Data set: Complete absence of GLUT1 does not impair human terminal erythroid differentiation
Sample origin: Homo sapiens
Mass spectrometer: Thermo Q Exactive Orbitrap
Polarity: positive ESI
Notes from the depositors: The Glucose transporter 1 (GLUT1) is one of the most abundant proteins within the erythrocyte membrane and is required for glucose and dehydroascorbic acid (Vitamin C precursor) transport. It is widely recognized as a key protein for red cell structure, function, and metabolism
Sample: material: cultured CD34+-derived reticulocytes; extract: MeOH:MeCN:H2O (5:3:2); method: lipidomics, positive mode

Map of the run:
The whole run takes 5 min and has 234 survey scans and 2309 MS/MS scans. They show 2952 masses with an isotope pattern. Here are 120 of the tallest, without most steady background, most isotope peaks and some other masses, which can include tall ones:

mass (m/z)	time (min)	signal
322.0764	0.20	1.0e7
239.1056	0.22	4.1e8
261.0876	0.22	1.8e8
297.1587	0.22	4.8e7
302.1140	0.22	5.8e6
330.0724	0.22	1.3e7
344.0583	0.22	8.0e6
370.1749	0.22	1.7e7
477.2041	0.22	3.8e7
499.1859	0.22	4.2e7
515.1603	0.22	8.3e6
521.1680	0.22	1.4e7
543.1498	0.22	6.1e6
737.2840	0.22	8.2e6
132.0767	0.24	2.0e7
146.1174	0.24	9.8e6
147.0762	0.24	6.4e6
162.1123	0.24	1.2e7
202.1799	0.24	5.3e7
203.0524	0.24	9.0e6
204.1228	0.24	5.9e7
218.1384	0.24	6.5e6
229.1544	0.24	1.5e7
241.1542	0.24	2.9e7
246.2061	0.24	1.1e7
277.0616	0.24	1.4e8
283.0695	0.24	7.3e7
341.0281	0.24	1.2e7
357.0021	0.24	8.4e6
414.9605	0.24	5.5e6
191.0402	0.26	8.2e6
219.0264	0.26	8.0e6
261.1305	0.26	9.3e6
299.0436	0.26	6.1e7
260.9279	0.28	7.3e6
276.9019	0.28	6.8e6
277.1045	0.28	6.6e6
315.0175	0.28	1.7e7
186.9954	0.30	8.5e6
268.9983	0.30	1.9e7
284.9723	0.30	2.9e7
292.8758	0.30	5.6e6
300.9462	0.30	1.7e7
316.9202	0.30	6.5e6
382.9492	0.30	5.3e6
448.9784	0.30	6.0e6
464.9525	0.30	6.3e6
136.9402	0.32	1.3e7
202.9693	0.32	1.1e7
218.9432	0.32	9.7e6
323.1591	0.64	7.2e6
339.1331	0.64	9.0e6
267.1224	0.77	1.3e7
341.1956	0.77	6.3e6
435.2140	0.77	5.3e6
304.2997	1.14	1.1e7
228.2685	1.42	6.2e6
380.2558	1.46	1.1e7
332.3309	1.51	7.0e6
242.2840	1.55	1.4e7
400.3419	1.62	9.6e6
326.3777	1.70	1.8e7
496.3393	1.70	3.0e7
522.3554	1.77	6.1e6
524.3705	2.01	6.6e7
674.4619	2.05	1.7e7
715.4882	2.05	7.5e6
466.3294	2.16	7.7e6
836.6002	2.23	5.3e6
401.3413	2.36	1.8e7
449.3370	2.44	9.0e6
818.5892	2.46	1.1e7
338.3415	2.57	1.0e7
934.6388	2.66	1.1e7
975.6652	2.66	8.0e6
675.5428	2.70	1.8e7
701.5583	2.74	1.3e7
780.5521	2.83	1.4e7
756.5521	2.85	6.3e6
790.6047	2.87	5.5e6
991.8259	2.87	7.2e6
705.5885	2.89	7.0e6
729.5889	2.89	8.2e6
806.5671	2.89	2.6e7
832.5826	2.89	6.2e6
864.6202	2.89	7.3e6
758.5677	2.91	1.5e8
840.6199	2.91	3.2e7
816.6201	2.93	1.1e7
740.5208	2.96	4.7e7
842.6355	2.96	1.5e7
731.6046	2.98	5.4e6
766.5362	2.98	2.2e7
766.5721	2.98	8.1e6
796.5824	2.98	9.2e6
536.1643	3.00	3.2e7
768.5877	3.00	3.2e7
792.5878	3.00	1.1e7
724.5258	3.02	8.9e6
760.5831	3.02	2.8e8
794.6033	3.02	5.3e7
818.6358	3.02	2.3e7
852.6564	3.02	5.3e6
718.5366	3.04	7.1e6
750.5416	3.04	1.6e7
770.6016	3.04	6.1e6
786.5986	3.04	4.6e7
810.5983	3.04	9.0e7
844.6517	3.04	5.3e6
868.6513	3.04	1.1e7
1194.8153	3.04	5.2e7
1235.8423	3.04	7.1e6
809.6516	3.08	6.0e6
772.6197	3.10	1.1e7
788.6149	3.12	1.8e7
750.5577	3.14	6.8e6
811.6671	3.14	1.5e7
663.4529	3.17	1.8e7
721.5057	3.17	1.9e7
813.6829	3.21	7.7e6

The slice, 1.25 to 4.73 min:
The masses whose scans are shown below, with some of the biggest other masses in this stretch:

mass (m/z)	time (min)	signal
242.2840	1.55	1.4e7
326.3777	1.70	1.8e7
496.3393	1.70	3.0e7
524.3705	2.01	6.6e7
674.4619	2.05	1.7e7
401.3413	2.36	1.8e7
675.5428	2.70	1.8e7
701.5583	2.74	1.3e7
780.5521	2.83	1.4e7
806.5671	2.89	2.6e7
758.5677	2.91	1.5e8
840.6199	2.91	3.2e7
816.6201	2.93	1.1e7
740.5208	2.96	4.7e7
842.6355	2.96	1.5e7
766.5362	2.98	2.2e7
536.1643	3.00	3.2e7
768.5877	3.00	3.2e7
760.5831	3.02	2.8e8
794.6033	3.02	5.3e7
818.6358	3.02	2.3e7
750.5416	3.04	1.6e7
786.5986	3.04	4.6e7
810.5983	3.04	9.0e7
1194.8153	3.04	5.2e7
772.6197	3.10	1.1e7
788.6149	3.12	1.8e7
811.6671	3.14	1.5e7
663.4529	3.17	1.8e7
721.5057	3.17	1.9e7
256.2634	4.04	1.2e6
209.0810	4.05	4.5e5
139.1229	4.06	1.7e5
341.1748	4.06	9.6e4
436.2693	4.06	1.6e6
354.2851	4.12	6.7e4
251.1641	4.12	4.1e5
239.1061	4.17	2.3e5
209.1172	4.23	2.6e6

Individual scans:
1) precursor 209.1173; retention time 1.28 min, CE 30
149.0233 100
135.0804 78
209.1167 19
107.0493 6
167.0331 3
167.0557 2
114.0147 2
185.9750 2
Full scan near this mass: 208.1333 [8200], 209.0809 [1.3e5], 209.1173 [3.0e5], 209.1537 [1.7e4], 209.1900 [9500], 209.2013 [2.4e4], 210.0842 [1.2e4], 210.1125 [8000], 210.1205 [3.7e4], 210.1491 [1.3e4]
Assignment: Ion formula C12H17O3+; adduct and structure open. Possibly formed in the source. Some main peaks are unassigned, so the spectrum may be mixed.

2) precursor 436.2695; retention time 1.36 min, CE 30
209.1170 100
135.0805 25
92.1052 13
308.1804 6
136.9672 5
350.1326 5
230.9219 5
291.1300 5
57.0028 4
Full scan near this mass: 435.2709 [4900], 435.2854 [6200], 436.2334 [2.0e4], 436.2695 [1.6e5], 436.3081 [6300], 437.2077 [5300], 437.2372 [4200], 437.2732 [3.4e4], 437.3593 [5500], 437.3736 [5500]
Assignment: Ion formula probably C24H38NO6+. A better scan would help confirm this.
Peak formulas, by exact mass:
- 209.1170 = C12H17O3+
- 135.0805 = C9H11O+

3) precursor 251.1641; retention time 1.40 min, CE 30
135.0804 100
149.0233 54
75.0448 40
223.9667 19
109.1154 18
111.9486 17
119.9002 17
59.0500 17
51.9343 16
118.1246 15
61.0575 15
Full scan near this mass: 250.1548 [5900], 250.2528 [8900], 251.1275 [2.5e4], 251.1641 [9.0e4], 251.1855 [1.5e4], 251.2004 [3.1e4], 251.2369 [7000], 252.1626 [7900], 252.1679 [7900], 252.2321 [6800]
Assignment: Ion formula C15H23O3+; adduct and structure open. The spectrum may be mixed.

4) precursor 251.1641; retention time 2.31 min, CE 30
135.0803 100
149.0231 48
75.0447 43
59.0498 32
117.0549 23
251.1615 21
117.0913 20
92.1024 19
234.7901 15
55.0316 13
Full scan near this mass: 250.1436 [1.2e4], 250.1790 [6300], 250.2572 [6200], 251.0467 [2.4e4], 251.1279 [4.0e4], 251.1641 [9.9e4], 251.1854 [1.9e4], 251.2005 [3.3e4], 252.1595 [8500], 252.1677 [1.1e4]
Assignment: Ion formula C15H23O3+; adduct and structure open.
Peak formulas, by exact mass:
- 135.0803 = C9H11O+ (loss of C6H12O2)
- 117.0913 = C6H13O2+ (loss of C9H10O)
- 117.0549 = C5H9O3+ (loss of C10H14)
- 75.0447 = C3H7O2+ (loss of C12H16O)
- 59.0498 = C3H7O+ (loss of C12H16O2)

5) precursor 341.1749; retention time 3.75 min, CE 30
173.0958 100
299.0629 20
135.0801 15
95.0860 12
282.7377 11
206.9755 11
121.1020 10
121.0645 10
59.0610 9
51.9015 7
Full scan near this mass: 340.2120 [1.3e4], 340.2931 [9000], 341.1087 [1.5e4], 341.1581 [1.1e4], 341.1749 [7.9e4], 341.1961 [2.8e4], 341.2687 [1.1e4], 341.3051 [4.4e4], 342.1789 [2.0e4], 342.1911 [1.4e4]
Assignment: [M+H]+ of C21H24O4, probably Bisphenol A diglycidyl ether, CC(C)(c1ccc(OCC2CO2)cc1)c1ccc(OCC2CO2)cc1. A better scan would help confirm this. The spectrum may be mixed.
Peak formulas, by exact mass:
- 173.0958 = C12H13O+ (loss of C9H12O3)
- 135.0801 = C9H11O+
- 121.1020 = C9H13+
- 121.0645 = C8H9O+
- 95.0860 = C7H11+
Chance of each structure:
- Bisphenol A diglycidyl ether, CC(C)(c1ccc(OCC2CO2)cc1)c1ccc(OCC2CO2)cc1 as [M+H]+ 0.79
- Bisphenol A (2,3-dihydroxypropyl) glycidyl ether, CC(C)(c1ccc(OCC(O)CO)cc1)c1ccc(OCC2CO2)cc1 as [M+H-H2O]+ 0.03
- other 0.18

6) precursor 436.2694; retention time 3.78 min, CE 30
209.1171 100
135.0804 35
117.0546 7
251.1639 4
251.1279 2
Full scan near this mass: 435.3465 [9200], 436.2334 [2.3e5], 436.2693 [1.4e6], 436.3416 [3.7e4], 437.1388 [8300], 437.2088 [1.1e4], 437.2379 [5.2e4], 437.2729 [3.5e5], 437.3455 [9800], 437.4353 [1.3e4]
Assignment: [M+NH4]+ of C24H34O6, probably CC(C)OCC(O)COc1ccc(C(C)(C)c2ccc(OCC(O)CO)cc2)cc1. Likely class: Benzene and substituted derivatives.
Peak formulas, by exact mass:
- 209.1171 = C12H17O3+
- 135.0804 = C9H11O+
- 117.0546 = C5H9O3+
Chance of each structure for C24H34O6 [M+NH4]+:
- CC(C)OCC(O)COc1ccc(C(C)(C)c2ccc(OCC(O)CO)cc2)cc1 0.78
- other 0.22

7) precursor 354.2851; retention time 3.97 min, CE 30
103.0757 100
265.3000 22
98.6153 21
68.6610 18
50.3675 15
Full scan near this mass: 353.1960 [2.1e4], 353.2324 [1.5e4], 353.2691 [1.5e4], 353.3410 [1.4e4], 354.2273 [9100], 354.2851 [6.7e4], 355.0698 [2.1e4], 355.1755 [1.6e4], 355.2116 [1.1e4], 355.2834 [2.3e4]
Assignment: Ion formula probably C17H40NO6+. A better scan would help confirm this.
Peak formulas, by exact mass:
- 103.0757 = C5H11O2+

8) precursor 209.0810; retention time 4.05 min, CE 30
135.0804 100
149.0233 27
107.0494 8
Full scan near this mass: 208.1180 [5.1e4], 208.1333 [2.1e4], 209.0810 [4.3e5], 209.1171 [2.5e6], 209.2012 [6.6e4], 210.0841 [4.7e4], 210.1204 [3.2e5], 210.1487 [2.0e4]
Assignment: Likely formula C11H12O4 ([M+H]+, ion C11H13O4+). The spectrum may be mixed.
Peak formulas, by exact mass:
- 149.0233 = C8H5O3+ (loss of C3H8O)
- 135.0804 = C9H11O+ (loss of C2H2O3)
- 107.0494 = C7H7O+ (loss of C4H6O3)

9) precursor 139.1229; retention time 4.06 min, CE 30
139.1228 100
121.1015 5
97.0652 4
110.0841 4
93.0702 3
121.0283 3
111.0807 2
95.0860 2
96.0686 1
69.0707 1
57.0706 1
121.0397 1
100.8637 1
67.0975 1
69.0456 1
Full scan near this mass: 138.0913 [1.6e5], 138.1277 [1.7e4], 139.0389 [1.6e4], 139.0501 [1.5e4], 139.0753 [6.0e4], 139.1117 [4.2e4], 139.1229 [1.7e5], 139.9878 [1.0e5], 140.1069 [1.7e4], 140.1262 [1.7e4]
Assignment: Likely formula C8H14N2 ([M+H]+, ion C8H15N2+).

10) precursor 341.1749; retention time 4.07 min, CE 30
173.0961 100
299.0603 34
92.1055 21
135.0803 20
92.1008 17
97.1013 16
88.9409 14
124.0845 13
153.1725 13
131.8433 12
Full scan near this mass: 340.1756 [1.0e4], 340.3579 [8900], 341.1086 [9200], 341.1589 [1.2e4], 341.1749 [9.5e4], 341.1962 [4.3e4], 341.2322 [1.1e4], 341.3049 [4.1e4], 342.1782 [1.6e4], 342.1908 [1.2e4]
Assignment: [M+H]+ of C21H24O4, probably Bisphenol A diglycidyl ether, CC(C)(c1ccc(OCC2CO2)cc1)c1ccc(OCC2CO2)cc1. The spectrum may be mixed.
Peak formulas, by exact mass:
- 173.0961 = C12H13O+ (loss of C9H12O3)
- 135.0803 = C9H11O+
- 97.1013 = C7H13+
Chance of each structure:
- Bisphenol A diglycidyl ether, CC(C)(c1ccc(OCC2CO2)cc1)c1ccc(OCC2CO2)cc1 as [M+H]+ 0.81
- Bisphenol A (2,3-dihydroxypropyl) glycidyl ether, CC(C)(c1ccc(OCC(O)CO)cc1)c1ccc(OCC2CO2)cc1 as [M+H-H2O]+ 0.03
- other 0.16

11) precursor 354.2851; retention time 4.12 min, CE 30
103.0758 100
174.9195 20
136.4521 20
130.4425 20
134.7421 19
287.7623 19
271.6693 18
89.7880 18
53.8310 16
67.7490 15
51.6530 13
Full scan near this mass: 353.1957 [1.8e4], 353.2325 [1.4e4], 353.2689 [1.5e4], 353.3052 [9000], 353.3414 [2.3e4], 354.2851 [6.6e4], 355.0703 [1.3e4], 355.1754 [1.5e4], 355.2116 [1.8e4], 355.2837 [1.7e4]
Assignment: Ion formula probably C17H40NO6+. A better scan would help confirm this. Some main peaks are unassigned, so the spectrum may be mixed.

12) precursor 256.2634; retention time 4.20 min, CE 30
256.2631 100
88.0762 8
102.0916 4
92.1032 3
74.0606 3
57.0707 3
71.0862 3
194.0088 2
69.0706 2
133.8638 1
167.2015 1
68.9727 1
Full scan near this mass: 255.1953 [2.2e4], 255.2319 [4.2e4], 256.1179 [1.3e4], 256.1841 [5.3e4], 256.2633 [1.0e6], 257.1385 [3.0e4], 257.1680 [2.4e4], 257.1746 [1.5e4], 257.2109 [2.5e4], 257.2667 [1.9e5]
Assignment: Tentatively Palmitamide, CCCCCCCCCCCCCCCC(N)=O or a related isomer (C16H33NO, [M+H]+).
Peak formulas, by exact mass:
- 256.2631 = C16H34NO+ (precursor)
- 102.0916 = C5H12NO+ (loss of C11H22)
- 88.0762 = C4H10NO+ (loss of C12H24)
- 74.0606 = C3H8NO+ (loss of C13H26)
- 71.0862 = C5H11+ (loss of C11H23NO)
- 69.0706 = C5H9+ (loss of C11H25NO)
- 57.0707 = C4H9+ (loss of C12H25NO)
Chance of each structure for C16H33NO [M+H]+:
- Palmitamide, CCCCCCCCCCCCCCCC(N)=O 0.13
- other 0.87

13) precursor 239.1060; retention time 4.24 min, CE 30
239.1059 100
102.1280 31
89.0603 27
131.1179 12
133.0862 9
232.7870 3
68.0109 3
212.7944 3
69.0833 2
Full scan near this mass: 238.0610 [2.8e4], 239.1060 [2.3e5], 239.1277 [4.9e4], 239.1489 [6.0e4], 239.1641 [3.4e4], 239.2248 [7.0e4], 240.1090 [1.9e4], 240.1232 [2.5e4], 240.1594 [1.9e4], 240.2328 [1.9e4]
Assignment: Ion formula probably C8H19N2O4S+. The call may need more than this one scan. The spectrum may be mixed.
Peak formulas, by exact mass:
- 239.1059 = C8H19N2O4S+ (precursor)
- 133.0862 = C6H13O3+ (loss of C2H6N2OS)
- 131.1179 = C6H15N2O+ (loss of C2H4O3S)
- 102.1280 = C6H16N+ (loss of C2H3NO4S)
- 89.0603 = C4H9O2+ (loss of C4H10N2O2S)
Chance of each structure for C8H18N2O4S [M+H]+:
- 4-(2-Hydroxyethyl)-1-piperazineethanesulfonic acid, O=S(=O)(O)CCN1CCN(CCO)CC1 0.35
- other 0.65

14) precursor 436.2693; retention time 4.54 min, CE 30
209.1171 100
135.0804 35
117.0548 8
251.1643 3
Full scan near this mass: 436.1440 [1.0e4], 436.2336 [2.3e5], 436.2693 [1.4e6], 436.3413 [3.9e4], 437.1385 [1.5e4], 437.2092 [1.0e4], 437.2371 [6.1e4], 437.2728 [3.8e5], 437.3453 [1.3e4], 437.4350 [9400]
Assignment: [M+NH4]+ of C24H34O6, probably CC(C)OCC(O)COc1ccc(C(C)(C)c2ccc(OCC(O)CO)cc2)cc1.
Peak formulas, by exact mass:
- 209.1171 = C12H17O3+
- 135.0804 = C9H11O+
- 117.0548 = C5H9O3+
Chance of each structure for C24H34O6 [M+NH4]+:
- CC(C)OCC(O)COc1ccc(C(C)(C)c2ccc(OCC(O)CO)cc2)cc1 0.78
- other 0.22

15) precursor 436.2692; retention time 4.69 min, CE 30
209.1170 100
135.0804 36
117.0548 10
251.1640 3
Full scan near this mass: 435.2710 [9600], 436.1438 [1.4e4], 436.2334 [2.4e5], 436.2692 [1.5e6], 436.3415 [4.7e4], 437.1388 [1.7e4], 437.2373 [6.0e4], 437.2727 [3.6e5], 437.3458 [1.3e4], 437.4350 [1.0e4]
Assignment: [M+NH4]+ of C24H34O6, probably CC(C)OCC(O)COc1ccc(C(C)(C)c2ccc(OCC(O)CO)cc2)cc1. Likely class: Benzene and substituted derivatives.
Peak formulas, by exact mass:
- 209.1170 = C12H17O3+
- 135.0804 = C9H11O+
- 117.0548 = C5H9O3+
Chance of each structure for C24H34O6 [M+NH4]+:
- CC(C)OCC(O)COc1ccc(C(C)(C)c2ccc(OCC(O)CO)cc2)cc1 0.78
- other 0.22

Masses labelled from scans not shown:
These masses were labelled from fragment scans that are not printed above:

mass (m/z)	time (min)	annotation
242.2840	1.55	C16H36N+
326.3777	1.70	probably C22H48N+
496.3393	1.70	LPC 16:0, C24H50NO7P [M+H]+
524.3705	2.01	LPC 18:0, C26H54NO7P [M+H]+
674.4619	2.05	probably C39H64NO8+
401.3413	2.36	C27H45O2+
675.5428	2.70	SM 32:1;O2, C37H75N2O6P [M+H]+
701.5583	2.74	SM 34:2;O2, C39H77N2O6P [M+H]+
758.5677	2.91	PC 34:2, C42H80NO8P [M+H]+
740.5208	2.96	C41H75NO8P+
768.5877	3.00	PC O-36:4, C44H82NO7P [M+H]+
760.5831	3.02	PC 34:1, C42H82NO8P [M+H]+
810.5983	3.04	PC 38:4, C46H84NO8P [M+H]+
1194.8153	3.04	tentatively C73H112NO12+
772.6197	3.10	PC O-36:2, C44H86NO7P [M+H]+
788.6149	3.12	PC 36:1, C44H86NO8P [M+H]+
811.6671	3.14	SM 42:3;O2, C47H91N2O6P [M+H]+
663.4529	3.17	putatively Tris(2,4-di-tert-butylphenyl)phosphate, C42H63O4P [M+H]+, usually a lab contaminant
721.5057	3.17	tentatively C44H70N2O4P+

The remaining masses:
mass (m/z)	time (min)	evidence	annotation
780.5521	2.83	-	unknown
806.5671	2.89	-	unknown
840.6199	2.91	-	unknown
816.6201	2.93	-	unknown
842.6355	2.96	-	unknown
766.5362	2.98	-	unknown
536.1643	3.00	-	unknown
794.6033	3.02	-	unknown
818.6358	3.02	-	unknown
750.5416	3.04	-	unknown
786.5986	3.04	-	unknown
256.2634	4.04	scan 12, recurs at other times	tentatively Palmitamide or an isomer, C16H33NO [M+H]+, usually a lab contaminant (perhaps background, or a peak's tail)
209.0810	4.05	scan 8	probably C11H12O4 [M+H]+ (the spectrum may be mixed)
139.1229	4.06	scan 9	probably C8H14N2 [M+H]+
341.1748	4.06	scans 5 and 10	likely Bisphenol A diglycidyl ether, C21H24O4 [M+H]+ (the spectrum may be mixed), usually a lab contaminant
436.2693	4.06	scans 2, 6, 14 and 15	likely CC(C)OCC(O)COc1ccc(C(C)(C)c2ccc(OCC(O)CO)cc2)cc1, C24H34O6 [M+NH4]+, usually a lab contaminant
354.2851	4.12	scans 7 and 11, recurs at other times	tentatively C17H40NO6+ (perhaps background, or a peak's tail)
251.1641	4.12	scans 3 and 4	probably C15H23O3+ (the spectrum may be mixed)
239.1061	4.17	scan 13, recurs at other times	tentatively C8H19N2O4S+ (the spectrum may be mixed) (perhaps background, or a peak's tail)
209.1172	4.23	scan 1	probably C12H17O3+ (the spectrum may be mixed)